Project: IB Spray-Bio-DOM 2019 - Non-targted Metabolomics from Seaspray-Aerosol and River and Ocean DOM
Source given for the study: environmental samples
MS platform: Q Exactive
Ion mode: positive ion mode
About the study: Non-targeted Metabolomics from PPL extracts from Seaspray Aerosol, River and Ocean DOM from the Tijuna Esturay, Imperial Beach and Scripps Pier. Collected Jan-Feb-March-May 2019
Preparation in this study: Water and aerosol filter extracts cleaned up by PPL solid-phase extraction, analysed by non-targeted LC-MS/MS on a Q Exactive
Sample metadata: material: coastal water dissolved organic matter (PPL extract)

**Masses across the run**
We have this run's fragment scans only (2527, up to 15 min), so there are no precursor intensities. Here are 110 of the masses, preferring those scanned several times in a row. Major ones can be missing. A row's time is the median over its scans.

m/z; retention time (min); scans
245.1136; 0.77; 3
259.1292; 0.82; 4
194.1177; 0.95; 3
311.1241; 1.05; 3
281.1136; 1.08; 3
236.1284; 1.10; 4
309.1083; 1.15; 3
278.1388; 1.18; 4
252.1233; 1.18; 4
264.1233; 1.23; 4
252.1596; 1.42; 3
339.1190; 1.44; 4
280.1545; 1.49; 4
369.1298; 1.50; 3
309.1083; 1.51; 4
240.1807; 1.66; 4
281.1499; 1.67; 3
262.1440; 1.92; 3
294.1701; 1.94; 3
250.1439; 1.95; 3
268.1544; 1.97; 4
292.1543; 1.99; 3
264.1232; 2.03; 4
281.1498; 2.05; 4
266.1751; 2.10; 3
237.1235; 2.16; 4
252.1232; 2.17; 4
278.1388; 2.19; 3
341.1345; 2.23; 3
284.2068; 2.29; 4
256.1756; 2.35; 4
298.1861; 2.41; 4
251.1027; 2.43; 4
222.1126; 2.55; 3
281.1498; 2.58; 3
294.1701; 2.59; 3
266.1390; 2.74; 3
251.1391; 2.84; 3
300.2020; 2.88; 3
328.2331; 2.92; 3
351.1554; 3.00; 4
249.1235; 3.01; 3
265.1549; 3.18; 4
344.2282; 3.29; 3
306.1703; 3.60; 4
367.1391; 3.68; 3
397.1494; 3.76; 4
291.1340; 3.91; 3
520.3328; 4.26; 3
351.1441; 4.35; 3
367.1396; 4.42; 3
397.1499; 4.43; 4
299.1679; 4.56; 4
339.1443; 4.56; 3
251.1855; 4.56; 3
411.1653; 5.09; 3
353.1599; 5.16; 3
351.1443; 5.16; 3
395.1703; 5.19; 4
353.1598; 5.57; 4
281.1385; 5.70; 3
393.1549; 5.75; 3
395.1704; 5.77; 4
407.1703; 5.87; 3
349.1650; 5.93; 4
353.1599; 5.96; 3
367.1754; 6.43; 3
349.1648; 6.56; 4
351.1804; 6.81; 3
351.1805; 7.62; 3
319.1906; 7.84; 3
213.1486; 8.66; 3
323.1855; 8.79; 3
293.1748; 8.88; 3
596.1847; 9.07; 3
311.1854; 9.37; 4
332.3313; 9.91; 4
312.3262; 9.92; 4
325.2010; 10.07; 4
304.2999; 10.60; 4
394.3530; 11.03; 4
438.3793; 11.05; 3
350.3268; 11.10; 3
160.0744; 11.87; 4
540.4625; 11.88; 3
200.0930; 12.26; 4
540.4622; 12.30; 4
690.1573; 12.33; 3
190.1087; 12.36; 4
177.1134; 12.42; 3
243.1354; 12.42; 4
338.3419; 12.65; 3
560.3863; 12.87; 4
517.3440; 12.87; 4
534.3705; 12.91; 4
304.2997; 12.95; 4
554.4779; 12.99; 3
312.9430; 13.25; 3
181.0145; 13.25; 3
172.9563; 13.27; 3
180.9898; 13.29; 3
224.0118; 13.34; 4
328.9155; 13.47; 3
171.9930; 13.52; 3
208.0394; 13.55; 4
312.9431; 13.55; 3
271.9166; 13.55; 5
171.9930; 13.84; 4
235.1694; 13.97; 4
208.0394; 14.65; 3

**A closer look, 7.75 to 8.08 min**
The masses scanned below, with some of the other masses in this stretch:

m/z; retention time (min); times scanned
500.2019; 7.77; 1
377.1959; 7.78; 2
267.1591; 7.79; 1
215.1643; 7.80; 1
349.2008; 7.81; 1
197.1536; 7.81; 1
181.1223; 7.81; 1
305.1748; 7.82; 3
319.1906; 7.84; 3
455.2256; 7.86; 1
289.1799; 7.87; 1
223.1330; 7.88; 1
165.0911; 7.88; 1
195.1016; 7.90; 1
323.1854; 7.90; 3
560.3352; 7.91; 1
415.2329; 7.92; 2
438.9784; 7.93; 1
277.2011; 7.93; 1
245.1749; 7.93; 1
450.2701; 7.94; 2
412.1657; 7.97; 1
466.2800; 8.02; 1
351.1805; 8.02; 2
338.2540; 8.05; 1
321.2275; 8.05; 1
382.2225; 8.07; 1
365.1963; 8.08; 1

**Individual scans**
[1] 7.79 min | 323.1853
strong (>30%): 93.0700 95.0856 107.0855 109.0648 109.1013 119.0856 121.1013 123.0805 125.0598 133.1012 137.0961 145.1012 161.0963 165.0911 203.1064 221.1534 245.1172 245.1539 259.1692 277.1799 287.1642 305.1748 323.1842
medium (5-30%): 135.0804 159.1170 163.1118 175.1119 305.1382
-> Ion formula C18H27O5+; adduct and structure open. (p = 1.00).
Peak assignments: 93.0700: C7H9+ | 95.0856: C7H11+ | 107.0855: C8H11+ | 109.0648: C7H9O+ | 109.1013: C8H13+ | 119.0856: C9H11+ | 121.1013: C9H13+ | 123.0805: C8H11O+ | 125.0598: C7H9O2+ | 133.1012: C10H13+ | 135.0804: C9H11O+ | 137.0961: C9H13O+ | 145.1012: C11H13+ | 159.1170: C12H15+ | 161.0963: C11H13O+ | 163.1118: C11H15O+ | 165.0911: C10H13O2+ | 175.1119: C12H15O+ | 203.1064: C13H15O2+ | 221.1534: C14H21O2+ | 245.1172: C15H17O3+ | 245.1539: C16H21O2+ (C2H6O3 lost) | 259.1692: C17H23O2+ (CH2O2 + H2O lost) | 277.1799: C17H25O3+ (CH2O2 lost) | 287.1642: C18H23O3+ (2 H2O lost) | 305.1748: C18H25O4+ (H2O lost) | 323.1842: precursor

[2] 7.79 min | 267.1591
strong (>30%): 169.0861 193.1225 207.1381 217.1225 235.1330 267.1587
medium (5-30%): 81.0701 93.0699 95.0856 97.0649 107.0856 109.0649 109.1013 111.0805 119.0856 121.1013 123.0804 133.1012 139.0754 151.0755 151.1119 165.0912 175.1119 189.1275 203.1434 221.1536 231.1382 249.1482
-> Ion formula C15H23O4+; adduct and structure open. (p = 1.00).
Peak assignments: 81.0701: C6H9+ | 93.0699: C7H9+ | 95.0856: C7H11+ | 97.0649: C6H9O+ | 107.0856: C8H11+ | 109.0649: C7H9O+ | 109.1013: C8H13+ | 111.0805: C7H11O+ | 119.0856: C9H11+ | 121.1013: C9H13+ | 123.0804: C8H11O+ | 133.1012: C10H13+ | 139.0754: C8H11O2+ | 151.0755: C9H11O2+ | 151.1119: C10H15O+ | 165.0912: C10H13O2+ | 169.0861: C9H13O3+ (C6H10O lost) | 175.1119: C12H15O+ (C3H8O3 lost) | 189.1275: C13H17O+ (C2H6O3 lost) | 193.1225: C12H17O2+ (C3H6O2 lost) | 203.1434: C14H19O+ (CH2O2 + H2O lost) | 207.1381: C13H19O2+ (C2H4O2 lost) | 217.1225: C14H17O2+ | 221.1536: C14H21O2+ (CH2O2 lost) | 231.1382: C15H19O2+ (2 H2O lost) | 235.1330: C14H19O3+ (CH4O lost) | 249.1482: C15H21O3+ (H2O lost) | 267.1587: precursor

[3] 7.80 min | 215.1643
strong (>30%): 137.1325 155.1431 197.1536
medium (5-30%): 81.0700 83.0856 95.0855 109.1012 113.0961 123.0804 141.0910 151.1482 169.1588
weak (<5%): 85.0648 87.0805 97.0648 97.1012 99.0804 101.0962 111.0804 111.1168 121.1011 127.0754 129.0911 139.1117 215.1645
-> C12H23O3+; most likely C12H22O3 as [M+H]+. No structure assigned. (p = 0.97).
Peak assignments: 81.0700: C6H9+ | 83.0856: C6H11+ | 95.0855: C7H11+ | 109.1012: C8H13+ | 113.0961: C7H13O+ | 137.1325: C10H17+ (C2H6O3 lost) | 141.0910: C8H13O2+ (C4H10O lost) | 151.1482: C11H19+ (CH2O2 + H2O lost) | 155.1431: C10H19O+ (C2H4O2 lost) | 169.1588: C11H21O+ (CH2O2 lost) | 197.1536: C12H21O2+ (H2O lost) | 215.1645: precursor

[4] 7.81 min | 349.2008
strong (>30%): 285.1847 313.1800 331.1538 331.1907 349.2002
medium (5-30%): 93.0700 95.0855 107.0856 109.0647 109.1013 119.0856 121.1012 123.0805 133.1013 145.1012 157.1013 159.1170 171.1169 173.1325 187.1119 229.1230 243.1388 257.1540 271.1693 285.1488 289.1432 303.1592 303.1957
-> Ion formula C20H29O5+; adduct and structure open. (p = 1.00).
Peak assignments: 93.0700: C7H9+ | 95.0855: C7H11+ | 107.0856: C8H11+ | 109.0647: C7H9O+ | 109.1013: C8H13+ | 119.0856: C9H11+ | 121.1012: C9H13+ | 123.0805: C8H11O+ | 133.1013: C10H13+ | 145.1012: C11H13+ | 157.1013: C12H13+ | 159.1170: C12H15+ | 171.1169: C13H15+ | 173.1325: C13H17+ | 187.1119: C13H15O+ | 229.1230: C15H17O2+ | 243.1388: C16H19O2+ | 257.1540: C17H21O2+ (C3H8O3 lost) | 271.1693: C18H23O2+ (C2H6O3 lost) | 285.1488: C18H21O3+ | 285.1847: C19H25O2+ (CH2O2 + H2O lost) | 289.1432: C17H21O4+ (C3H8O lost) | 303.1592: C18H23O4+ (C2H6O lost) | 303.1957: C19H27O3+ (CH2O2 lost) | 313.1800: C20H25O3+ (2 H2O lost) | 331.1907: C20H27O4+ (H2O lost) | 349.2002: precursor

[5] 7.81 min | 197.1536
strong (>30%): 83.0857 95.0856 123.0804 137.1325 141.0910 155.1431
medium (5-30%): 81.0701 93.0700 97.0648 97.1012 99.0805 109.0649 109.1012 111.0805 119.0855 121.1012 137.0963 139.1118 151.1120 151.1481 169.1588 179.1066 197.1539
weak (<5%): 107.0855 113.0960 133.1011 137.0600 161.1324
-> Comes out with scan 3, and the two masses fit one molecule, C12H22O3, as [M+H]+ there and [M+H-H2O]+ here. The ion is then C12H21O2+.
Peak assignments: 81.0701: C6H9+ | 83.0857: C6H11+ | 93.0700: C7H9+ | 95.0856: C7H11+ | 97.0648: C6H9O+ | 97.1012: C7H13+ | 99.0805: C6H11O+ (C6H10O lost) | 107.0855: C8H11+ (C4H10O2 lost) | 109.0649: C7H9O+ (C5H12O lost) | 109.1012: C8H13+ (C4H8O2 lost) | 111.0805: C7H11O+ (C5H10O lost) | 113.0960: C7H13O+ (C5H8O lost) | 119.0855: C9H11+ | 121.1012: C9H13+ (C3H8O2 lost) | 123.0804: C8H11O+ (C4H10O lost) | 133.1011: C10H13+ | 137.0963: C9H13O+ (C3H8O lost) | 137.1325: C10H17+ (C2H4O2 lost) | 139.1118: C9H15O+ (C3H6O lost) | 141.0910: C8H13O2+ (C4H8 lost) | 151.1120: C10H15O+ (C2H6O lost) | 151.1481: C11H19+ (CH2O2 lost) | 155.1431: C10H19O+ (C2H2O lost) | 161.1324: C12H17+ (2 H2O lost) | 169.1588: C11H21O+ (CO lost) | 197.1539: precursor

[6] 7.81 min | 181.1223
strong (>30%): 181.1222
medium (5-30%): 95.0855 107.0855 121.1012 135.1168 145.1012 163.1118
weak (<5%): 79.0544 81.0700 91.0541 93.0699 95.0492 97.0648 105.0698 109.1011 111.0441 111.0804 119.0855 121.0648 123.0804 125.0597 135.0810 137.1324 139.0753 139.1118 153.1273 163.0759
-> Putatively Dihydroactinidiolide (C11H16O2, [M+H]+): CC1(C)CCCC2(C)OC(=O)C=C12. Class: Benzofurans.
Peak assignments: 79.0544: C6H7+ | 81.0700: C6H9+ | 91.0541: C7H7+ (C4H10O2 lost) | 93.0699: C7H9+ (C4H8O2 lost) | 95.0855: C7H11+ (C4H6O2 lost) | 97.0648: C6H9O+ (C5H8O lost) | 105.0698: C8H9+ (C3H8O2 lost) | 107.0855: C8H11+ (C3H6O2 lost) | 109.1011: C8H13+ (C3H4O2 lost) | 111.0441: C6H7O2+ (C5H10 lost) | 119.0855: C9H11+ (C2H6O2 lost) | 121.0648: C8H9O+ (C3H8O lost) | 121.1012: C9H13+ (C2H4O2 lost) | 123.0804: C8H11O+ (C3H6O lost) | 125.0597: C7H9O2+ (C4H8 lost) | 135.1168: C10H15+ (CH2O2 lost) | 137.1324: C10H17+ (CO2 lost) | 139.0753: C8H11O2+ (C3H6 lost) | 145.1012: C11H13+ (2 H2O lost) | 153.1273: C10H17O+ (CO lost) | 163.1118: C11H15O+ (H2O lost) | 181.1222: precursor

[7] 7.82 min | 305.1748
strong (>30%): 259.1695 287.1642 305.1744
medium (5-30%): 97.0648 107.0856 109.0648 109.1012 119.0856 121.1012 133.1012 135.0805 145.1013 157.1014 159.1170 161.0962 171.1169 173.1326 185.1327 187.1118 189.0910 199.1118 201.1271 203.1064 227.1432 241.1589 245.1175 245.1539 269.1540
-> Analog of parthenolide (C=C1C(=O)OC2C1CCC(C)=CCCC1(C)OC21); mass difference +56.0262, +C3H4O. Formula C18H24O4, [M+H]+. The link is tentative.
Peak assignments: 107.0856: C8H11+ | 109.0648: C7H9O+ | 109.1012: C8H13+ | 119.0856: C9H11+ | 121.1012: C9H13+ | 133.1012: C10H13+ | 135.0805: C9H11O+ | 145.1013: C11H13+ | 157.1014: C12H13+ | 159.1170: C12H15+ | 161.0962: C11H13O+ | 171.1169: C13H15+ | 185.1327: C14H17+ | 187.1118: C13H15O+ | 189.0910: C12H13O2+ | 199.1118: C14H15O+ | 201.1271: C14H17O+ | 203.1064: C13H15O2+ | 227.1432: C16H19O+ (C2H6O3 lost) | 241.1589: C17H21O+ (CH2O2 + H2O lost) | 245.1175: C15H17O3+ (C3H8O lost) | 245.1539: C16H21O2+ (C2H4O2 lost) | 259.1695: C17H23O2+ (CH2O2 lost) | 269.1540: C18H21O2+ (2 H2O lost) | 287.1642: C18H23O3+ (H2O lost) | 305.1744: precursor

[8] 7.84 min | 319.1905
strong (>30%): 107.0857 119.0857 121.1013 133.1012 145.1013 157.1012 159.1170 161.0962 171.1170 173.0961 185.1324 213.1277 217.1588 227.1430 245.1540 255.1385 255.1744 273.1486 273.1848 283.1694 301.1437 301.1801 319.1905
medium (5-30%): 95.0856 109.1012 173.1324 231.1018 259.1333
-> Ion formula C19H27O4+; adduct and structure open. (p = 1.00).
Peak assignments: 95.0856: C7H11+ | 107.0857: C8H11+ | 109.1012: C8H13+ | 119.0857: C9H11+ | 121.1013: C9H13+ | 133.1012: C10H13+ | 145.1013: C11H13+ | 157.1012: C12H13+ | 159.1170: C12H15+ | 161.0962: C11H13O+ | 171.1170: C13H15+ | 173.0961: C12H13O+ | 173.1324: C13H17+ | 185.1324: C14H17+ | 213.1277: C15H17O+ | 217.1588: C15H21O+ | 227.1430: C16H19O+ (C3H8O3 lost) | 231.1018: C14H15O3+ (C5H12O lost) | 245.1540: C16H21O2+ (C3H6O2 lost) | 255.1385: C17H19O2+ | 255.1744: C18H23O+ (CH2O2 + H2O lost) | 259.1333: C16H19O3+ (C3H8O lost) | 273.1486: C17H21O3+ (C2H6O lost) | 273.1848: C18H25O2+ (CH2O2 lost) | 283.1694: C19H23O2+ (2 H2O lost) | 301.1801: C19H25O3+ (H2O lost) | 319.1905: precursor

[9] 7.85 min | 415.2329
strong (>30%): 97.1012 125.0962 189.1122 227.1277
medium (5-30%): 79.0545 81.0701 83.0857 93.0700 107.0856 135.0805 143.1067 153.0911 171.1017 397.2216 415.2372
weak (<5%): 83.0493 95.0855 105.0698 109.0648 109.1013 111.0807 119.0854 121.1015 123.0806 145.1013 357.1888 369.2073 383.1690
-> Ion formula C21H35O8+; adduct and structure open. (p = 0.94).
Peak assignments: 79.0545: C6H7+ | 81.0701: C6H9+ | 83.0493: C5H7O+ | 83.0857: C6H11+ | 93.0700: C7H9+ | 95.0855: C7H11+ | 97.1012: C7H13+ | 107.0856: C8H11+ | 109.1013: C8H13+ | 125.0962: C8H13O+ | 135.0805: C9H11O+ | 143.1067: C8H15O2+ | 153.0911: C9H13O2+ | 171.1017: C9H15O3+ | 189.1122: C9H17O4+ | 227.1277: C12H19O4+ | 397.2216: C21H33O7+ (H2O lost) | 415.2372: precursor

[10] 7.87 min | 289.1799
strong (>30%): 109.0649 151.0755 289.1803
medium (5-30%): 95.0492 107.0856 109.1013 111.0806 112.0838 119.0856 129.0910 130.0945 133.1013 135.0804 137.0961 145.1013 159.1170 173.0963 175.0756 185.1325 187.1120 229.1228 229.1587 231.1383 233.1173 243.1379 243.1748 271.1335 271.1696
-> Ion formula C18H25O3+; adduct and structure open. (p = 1.00).
Peak assignments: 95.0492: C6H7O+ | 107.0856: C8H11+ | 109.0649: C7H9O+ | 109.1013: C8H13+ | 111.0806: C7H11O+ | 119.0856: C9H11+ | 129.0910: C7H13O2+ | 133.1013: C10H13+ | 135.0804: C9H11O+ | 137.0961: C9H13O+ | 145.1013: C11H13+ | 151.0755: C9H11O2+ | 159.1170: C12H15+ | 173.0963: C12H13O+ | 175.0756: C11H11O2+ | 185.1325: C14H17+ | 187.1120: C13H15O+ | 229.1228: C15H17O2+ (C3H8O lost) | 229.1587: C16H21O+ (C2H4O2 lost) | 231.1383: C15H19O2+ (C3H6O lost) | 233.1173: C14H17O3+ (C4H8 lost) | 243.1379: C16H19O2+ (C2H6O lost) | 243.1748: C17H23O+ (CH2O2 lost) | 271.1696: C18H23O2+ (H2O lost) | 289.1803: precursor

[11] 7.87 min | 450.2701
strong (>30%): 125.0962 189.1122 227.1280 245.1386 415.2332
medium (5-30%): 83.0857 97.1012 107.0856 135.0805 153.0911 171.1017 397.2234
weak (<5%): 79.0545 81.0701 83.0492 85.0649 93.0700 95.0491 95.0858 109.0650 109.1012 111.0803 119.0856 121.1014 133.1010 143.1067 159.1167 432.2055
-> Ion formula probably C21H40NO9+.
Peak assignments: 83.0857: C6H11+ | 97.1012: C7H13+ | 107.0856: C8H11+ | 125.0962: C8H13O+ | 135.0805: C9H11O+ | 153.0911: C9H13O2+ | 171.1017: C9H15O3+ | 189.1122: C9H17O4+ | 227.1280: C12H19O4+ | 245.1386: C12H21O5+ | 397.2234: C21H33O7+ (2 H2O + NH3 lost) | 415.2332: C21H35O8+ (H2O + NH3 lost)

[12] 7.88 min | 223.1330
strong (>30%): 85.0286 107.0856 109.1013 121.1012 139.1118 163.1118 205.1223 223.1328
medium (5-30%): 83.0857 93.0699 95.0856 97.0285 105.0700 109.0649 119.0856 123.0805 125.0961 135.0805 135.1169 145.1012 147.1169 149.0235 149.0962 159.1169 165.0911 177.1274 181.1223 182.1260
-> Ion formula C13H19O3+; adduct and structure open. (p = 1.00).
Peak assignments: 83.0857: C6H11+ | 85.0286: C4H5O2+ | 93.0699: C7H9+ | 95.0856: C7H11+ | 97.0285: C5H5O2+ | 105.0700: C8H9+ | 107.0856: C8H11+ | 109.0649: C7H9O+ | 109.1013: C8H13+ | 119.0856: C9H11+ | 121.1012: C9H13+ | 123.0805: C8H11O+ | 125.0961: C8H13O+ (C5H6O2 lost) | 135.0805: C9H11O+ (C4H8O2 lost) | 135.1169: C10H15+ (C3H4O3 lost) | 139.1118: C9H15O+ (C4H4O2 lost) | 145.1012: C11H13+ (C2H6O3 lost) | 147.1169: C11H15+ (C2H4O3 lost) | 149.0962: C10H13O+ (C3H6O2 lost) | 159.1169: C12H15+ (CH2O2 + H2O lost) | 163.1118: C11H15O+ (C2H4O2 lost) | 165.0911: C10H13O2+ (C3H6O lost) | 177.1274: C12H17O+ (CH2O2 lost) | 181.1223: C11H17O2+ (C2H2O lost) | 205.1223: C13H17O2+ (H2O lost) | 223.1328: precursor

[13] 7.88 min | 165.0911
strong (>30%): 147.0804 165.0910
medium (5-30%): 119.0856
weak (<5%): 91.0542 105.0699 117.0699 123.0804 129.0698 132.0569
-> Ion formula C10H13O2+; adduct and structure open. (p = 1.00).
Peak assignments: 119.0856: C9H11+ (CH2O2 lost) | 147.0804: C10H11O+ (H2O lost) | 165.0910: precursor

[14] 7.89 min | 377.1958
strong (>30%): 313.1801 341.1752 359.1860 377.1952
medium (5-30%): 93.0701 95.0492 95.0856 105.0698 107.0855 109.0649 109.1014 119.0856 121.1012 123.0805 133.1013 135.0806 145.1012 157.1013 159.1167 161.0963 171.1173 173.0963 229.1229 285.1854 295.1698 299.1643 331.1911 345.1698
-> Ion formula C21H29O6+; adduct and structure open. (p = 1.00). Class: Prenol lipids.
Peak assignments: 93.0701: C7H9+ | 95.0492: C6H7O+ | 95.0856: C7H11+ | 105.0698: C8H9+ | 107.0855: C8H11+ | 109.0649: C7H9O+ | 109.1014: C8H13+ | 119.0856: C9H11+ | 121.1012: C9H13+ | 123.0805: C8H11O+ | 133.1013: C10H13+ | 135.0806: C9H11O+ | 145.1012: C11H13+ | 157.1013: C12H13+ | 159.1167: C12H15+ | 161.0963: C11H13O+ | 171.1173: C13H15+ | 173.0963: C12H13O+ | 229.1229: C15H17O2+ | 285.1854: C19H25O2+ (C2H4O4 lost) | 295.1698: C20H23O2+ | 299.1643: C19H23O3+ (C2H6O3 lost) | 313.1801: C20H25O3+ (CH2O2 + H2O lost) | 331.1911: C20H27O4+ (CH2O2 lost) | 341.1752: C21H25O4+ (2 H2O lost) | 345.1698: C20H25O5+ (CH4O lost) | 359.1860: C21H27O5+ (H2O lost) | 377.1952: precursor

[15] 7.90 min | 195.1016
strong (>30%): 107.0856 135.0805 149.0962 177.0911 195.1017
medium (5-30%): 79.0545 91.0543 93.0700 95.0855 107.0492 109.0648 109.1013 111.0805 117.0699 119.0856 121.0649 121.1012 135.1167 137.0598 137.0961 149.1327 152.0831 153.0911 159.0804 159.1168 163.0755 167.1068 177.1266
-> C11H15O3+; most likely C11H14O3 as [M+H]+. No structure assigned. (p = 0.88).
Peak assignments: 79.0545: C6H7+ | 91.0543: C7H7+ | 93.0700: C7H9+ | 95.0855: C7H11+ | 107.0492: C7H7O+ (C4H8O2 lost) | 107.0856: C8H11+ (C3H4O3 lost) | 109.0648: C7H9O+ (C4H6O2 lost) | 109.1013: C8H13+ (C3H2O3 lost) | 111.0805: C7H11O+ (C4H4O2 lost) | 117.0699: C9H9+ (C2H6O3 lost) | 119.0856: C9H11+ (C2H4O3 lost) | 121.0649: C8H9O+ (C3H6O2 lost) | 121.1012: C9H13+ (C2H2O3 lost) | 135.0805: C9H11O+ (C2H4O2 lost) | 137.0598: C8H9O2+ (C3H6O lost) | 137.0961: C9H13O+ (C2H2O2 lost) | 149.0962: C10H13O+ (CH2O2 lost) | 152.0831: C9H12O2+• | 153.0911: C9H13O2+ (C2H2O lost) | 159.0804: C11H11O+ (2 H2O lost) | 163.0755: C10H11O2+ (CH4O lost) | 167.1068: C10H15O2+ (CO lost) | 177.0911: C11H13O2+ (H2O lost) | 195.1017: precursor

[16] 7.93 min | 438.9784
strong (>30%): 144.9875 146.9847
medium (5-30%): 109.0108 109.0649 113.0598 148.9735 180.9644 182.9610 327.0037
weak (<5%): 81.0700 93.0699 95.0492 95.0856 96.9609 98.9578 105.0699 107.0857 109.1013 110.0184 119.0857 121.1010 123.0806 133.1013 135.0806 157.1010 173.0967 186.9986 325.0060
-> Low-mass fragments fit 113.0598 C6H9O2+, 109.0649 C7H9O+. No formula scored well. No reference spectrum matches.

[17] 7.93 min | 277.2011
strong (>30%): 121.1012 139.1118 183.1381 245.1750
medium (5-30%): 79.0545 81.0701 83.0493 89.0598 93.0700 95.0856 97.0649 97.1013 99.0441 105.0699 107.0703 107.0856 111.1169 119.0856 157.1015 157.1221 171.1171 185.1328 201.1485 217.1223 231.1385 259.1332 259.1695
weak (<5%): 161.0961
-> C14H29O5+; most likely C14H28O5 as [M+H]+. No structure assigned. (p = 1.00). Class: Fatty Acyls.
Peak assignments: 79.0545: C6H7+ | 81.0701: C6H9+ | 83.0493: C5H7O+ | 89.0598: C4H9O2+ | 93.0700: C7H9+ | 95.0856: C7H11+ | 97.0649: C6H9O+ | 97.1013: C7H13+ | 99.0441: C5H7O2+ | 105.0699: C8H9+ | 107.0703: C4H11O3+ | 107.0856: C8H11+ | 111.1169: C8H15+ | 119.0856: C9H11+ | 121.1012: C9H13+ | 139.1118: C9H15O+ | 157.1221: C9H17O2+ | 161.0961: C11H13O+ | 183.1381: C11H19O2+ | 201.1485: C11H21O3+ (C3H8O2 lost) | 245.1750: C13H25O4+ (CH4O lost)

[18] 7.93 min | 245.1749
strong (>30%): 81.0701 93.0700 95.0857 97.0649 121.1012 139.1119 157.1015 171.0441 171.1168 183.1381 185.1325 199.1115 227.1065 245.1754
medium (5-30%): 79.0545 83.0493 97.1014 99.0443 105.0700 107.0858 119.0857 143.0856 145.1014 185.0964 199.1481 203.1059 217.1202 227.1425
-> Ion formula C13H25O4+; adduct and structure open. (p = 1.00).
Peak assignments: 79.0545: C6H7+ | 81.0701: C6H9+ | 83.0493: C5H7O+ | 93.0700: C7H9+ | 95.0857: C7H11+ | 97.0649: C6H9O+ | 97.1014: C7H13+ | 99.0443: C5H7O2+ | 105.0700: C8H9+ | 107.0858: C8H11+ | 119.0857: C9H11+ | 121.1012: C9H13+ | 139.1119: C9H15O+ | 143.0856: C11H11+ | 145.1014: C11H13+ | 157.1015: C12H13+ | 183.1381: C11H19O2+ (C2H6O2 lost) | 245.1754: precursor

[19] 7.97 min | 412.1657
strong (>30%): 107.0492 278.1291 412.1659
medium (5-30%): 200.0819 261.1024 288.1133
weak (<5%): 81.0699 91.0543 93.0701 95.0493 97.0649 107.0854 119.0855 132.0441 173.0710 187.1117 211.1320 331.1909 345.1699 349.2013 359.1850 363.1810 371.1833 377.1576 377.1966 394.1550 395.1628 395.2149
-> Coelenteramide, C25H21N3O3, [M+H]+, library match (level 2). SMILES OC(Cc1ccc(O)cc1)=Nc1ncc(-c2ccc(O)cc2)nc1Cc1ccccc1 Stereochemistry is not determined.
Peak assignments: 91.0543: C7H7+ benzyl/tropylium | 107.0492: C7H7O+ hydroxybenzyl | 200.0819: C11H10N3O+ | 261.1024: C17H13N2O+ | 278.1291: C17H16N3O+ | 288.1133: C18H14N3O+ | 394.1550: C25H20N3O2+ (H2O lost) | 412.1659: precursor

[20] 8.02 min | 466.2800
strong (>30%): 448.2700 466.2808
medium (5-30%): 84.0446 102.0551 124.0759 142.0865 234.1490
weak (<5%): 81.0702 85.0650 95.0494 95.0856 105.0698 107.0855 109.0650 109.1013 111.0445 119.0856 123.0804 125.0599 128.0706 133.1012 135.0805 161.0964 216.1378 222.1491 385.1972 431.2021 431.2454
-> Ion formula C25H40NO7+; adduct and structure open. (p = 1.00).
Peak assignments: 84.0446: C4H6NO+ | 102.0551: C4H8NO2+ | 124.0759: C7H10NO+ | 142.0865: C7H12NO2+ | 222.1491: C13H20NO2+ | 234.1490: C14H20NO2+ | 448.2700: C25H38NO6+ (H2O lost) | 466.2808: precursor

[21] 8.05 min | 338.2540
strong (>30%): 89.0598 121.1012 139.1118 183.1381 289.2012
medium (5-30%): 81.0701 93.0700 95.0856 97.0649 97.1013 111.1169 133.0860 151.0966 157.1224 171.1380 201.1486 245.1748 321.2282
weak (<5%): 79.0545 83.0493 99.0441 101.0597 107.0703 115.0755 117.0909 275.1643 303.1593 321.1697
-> C16H36NO6+; most likely C16H32O6 as [M+NH4]+. No structure assigned. (p = 1.00). Class: Fatty Acyls.
Peak assignments: 79.0545: C6H7+ | 81.0701: C6H9+ | 89.0598: C4H9O2+ | 93.0700: C7H9+ | 95.0856: C7H11+ | 97.0649: C6H9O+ | 97.1013: C7H13+ | 111.1169: C8H15+ | 121.1012: C9H13+ | 133.0860: C6H13O3+ | 139.1118: C9H15O+ | 151.0966: C6H15O4+ | 157.1224: C9H17O2+ | 171.1380: C10H19O2+ | 183.1381: C11H19O2+ | 245.1748: C13H25O4+ | 289.2012: C15H29O5+ | 321.2282: C16H33O6+ (NH3 lost)

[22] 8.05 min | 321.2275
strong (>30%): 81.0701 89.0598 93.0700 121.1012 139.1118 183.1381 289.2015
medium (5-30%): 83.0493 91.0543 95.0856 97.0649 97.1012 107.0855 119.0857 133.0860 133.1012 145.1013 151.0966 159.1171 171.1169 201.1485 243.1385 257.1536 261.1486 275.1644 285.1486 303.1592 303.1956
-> Comes out with scan 21, and together they fit one molecule, C16H32O6, as [M+NH4]+ there and [M+H]+ here. That would make the ion C16H33O6+.
Peak assignments: 81.0701: C6H9+ | 83.0493: C5H7O+ | 89.0598: C4H9O2+ | 91.0543: C7H7+ | 93.0700: C7H9+ | 95.0856: C7H11+ | 97.0649: C6H9O+ | 97.1012: C7H13+ | 107.0855: C8H11+ | 119.0857: C9H11+ | 121.1012: C9H13+ | 133.0860: C6H13O3+ | 133.1012: C10H13+ | 139.1118: C9H15O+ | 145.1013: C11H13+ | 151.0966: C6H15O4+ | 159.1171: C12H15+ | 171.1169: C13H15+ | 201.1485: C11H21O3+ | 289.2015: C15H29O5+ (CH4O lost)

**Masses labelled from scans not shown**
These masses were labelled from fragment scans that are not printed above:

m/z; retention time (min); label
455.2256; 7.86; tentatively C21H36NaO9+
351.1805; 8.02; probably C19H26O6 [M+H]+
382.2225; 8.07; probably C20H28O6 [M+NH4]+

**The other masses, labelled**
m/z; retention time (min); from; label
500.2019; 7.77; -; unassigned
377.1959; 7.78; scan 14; C21H29O6+
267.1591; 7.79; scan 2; C15H23O4+
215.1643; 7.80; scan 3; probably C12H22O3 [M+H]+
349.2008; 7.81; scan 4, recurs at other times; C20H29O5+ (perhaps background, or a peak's tail)
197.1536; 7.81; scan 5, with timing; probably [M+H-H2O]+ of the molecule that gives 215.1643 (C12H22O3)
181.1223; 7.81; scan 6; putatively Dihydroactinidiolide, C11H16O2 [M+H]+
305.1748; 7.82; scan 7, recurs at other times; probably C18H24O4 [M+H]+ (perhaps background, or a peak's tail)
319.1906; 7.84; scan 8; C19H27O4+
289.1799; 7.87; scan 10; C18H25O3+
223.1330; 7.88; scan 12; C13H19O3+
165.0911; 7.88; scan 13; C10H13O2+
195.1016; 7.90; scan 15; probably C11H14O3 [M+H]+
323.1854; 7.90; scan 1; C18H27O5+
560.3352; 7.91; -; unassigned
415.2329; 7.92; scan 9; C21H35O8+
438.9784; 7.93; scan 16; unassigned
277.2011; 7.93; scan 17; probably C14H28O5 [M+H]+
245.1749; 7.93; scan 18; C13H25O4+
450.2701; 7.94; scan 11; tentatively C21H40NO9+
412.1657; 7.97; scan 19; putatively Coelenteramide, C25H21N3O3 [M+H]+
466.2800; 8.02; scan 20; C25H40NO7+
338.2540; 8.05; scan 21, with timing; probably [M+NH4]+ of the molecule that gives 321.2275 (C16H32O6)
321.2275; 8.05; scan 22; probably C16H32O6 [M+H]+
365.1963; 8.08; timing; probably [M+H]+ of the molecule that gives 382.2225 (C20H28O6)

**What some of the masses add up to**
- At 7.80 min, 2 masses probably come from one molecule, C12H22O3: 215.1643 [M+H]+ and 197.1536 [M+H-H2O]+.
- At 8.05 min, 2 masses probably come from one molecule, C16H32O6: 321.2275 [M+H]+ and 338.2540 [M+NH4]+.
- At 8.07 min, 2 masses probably come from one molecule, C20H28O6: 382.2225 [M+NH4]+ and 365.1963 [M+H]+.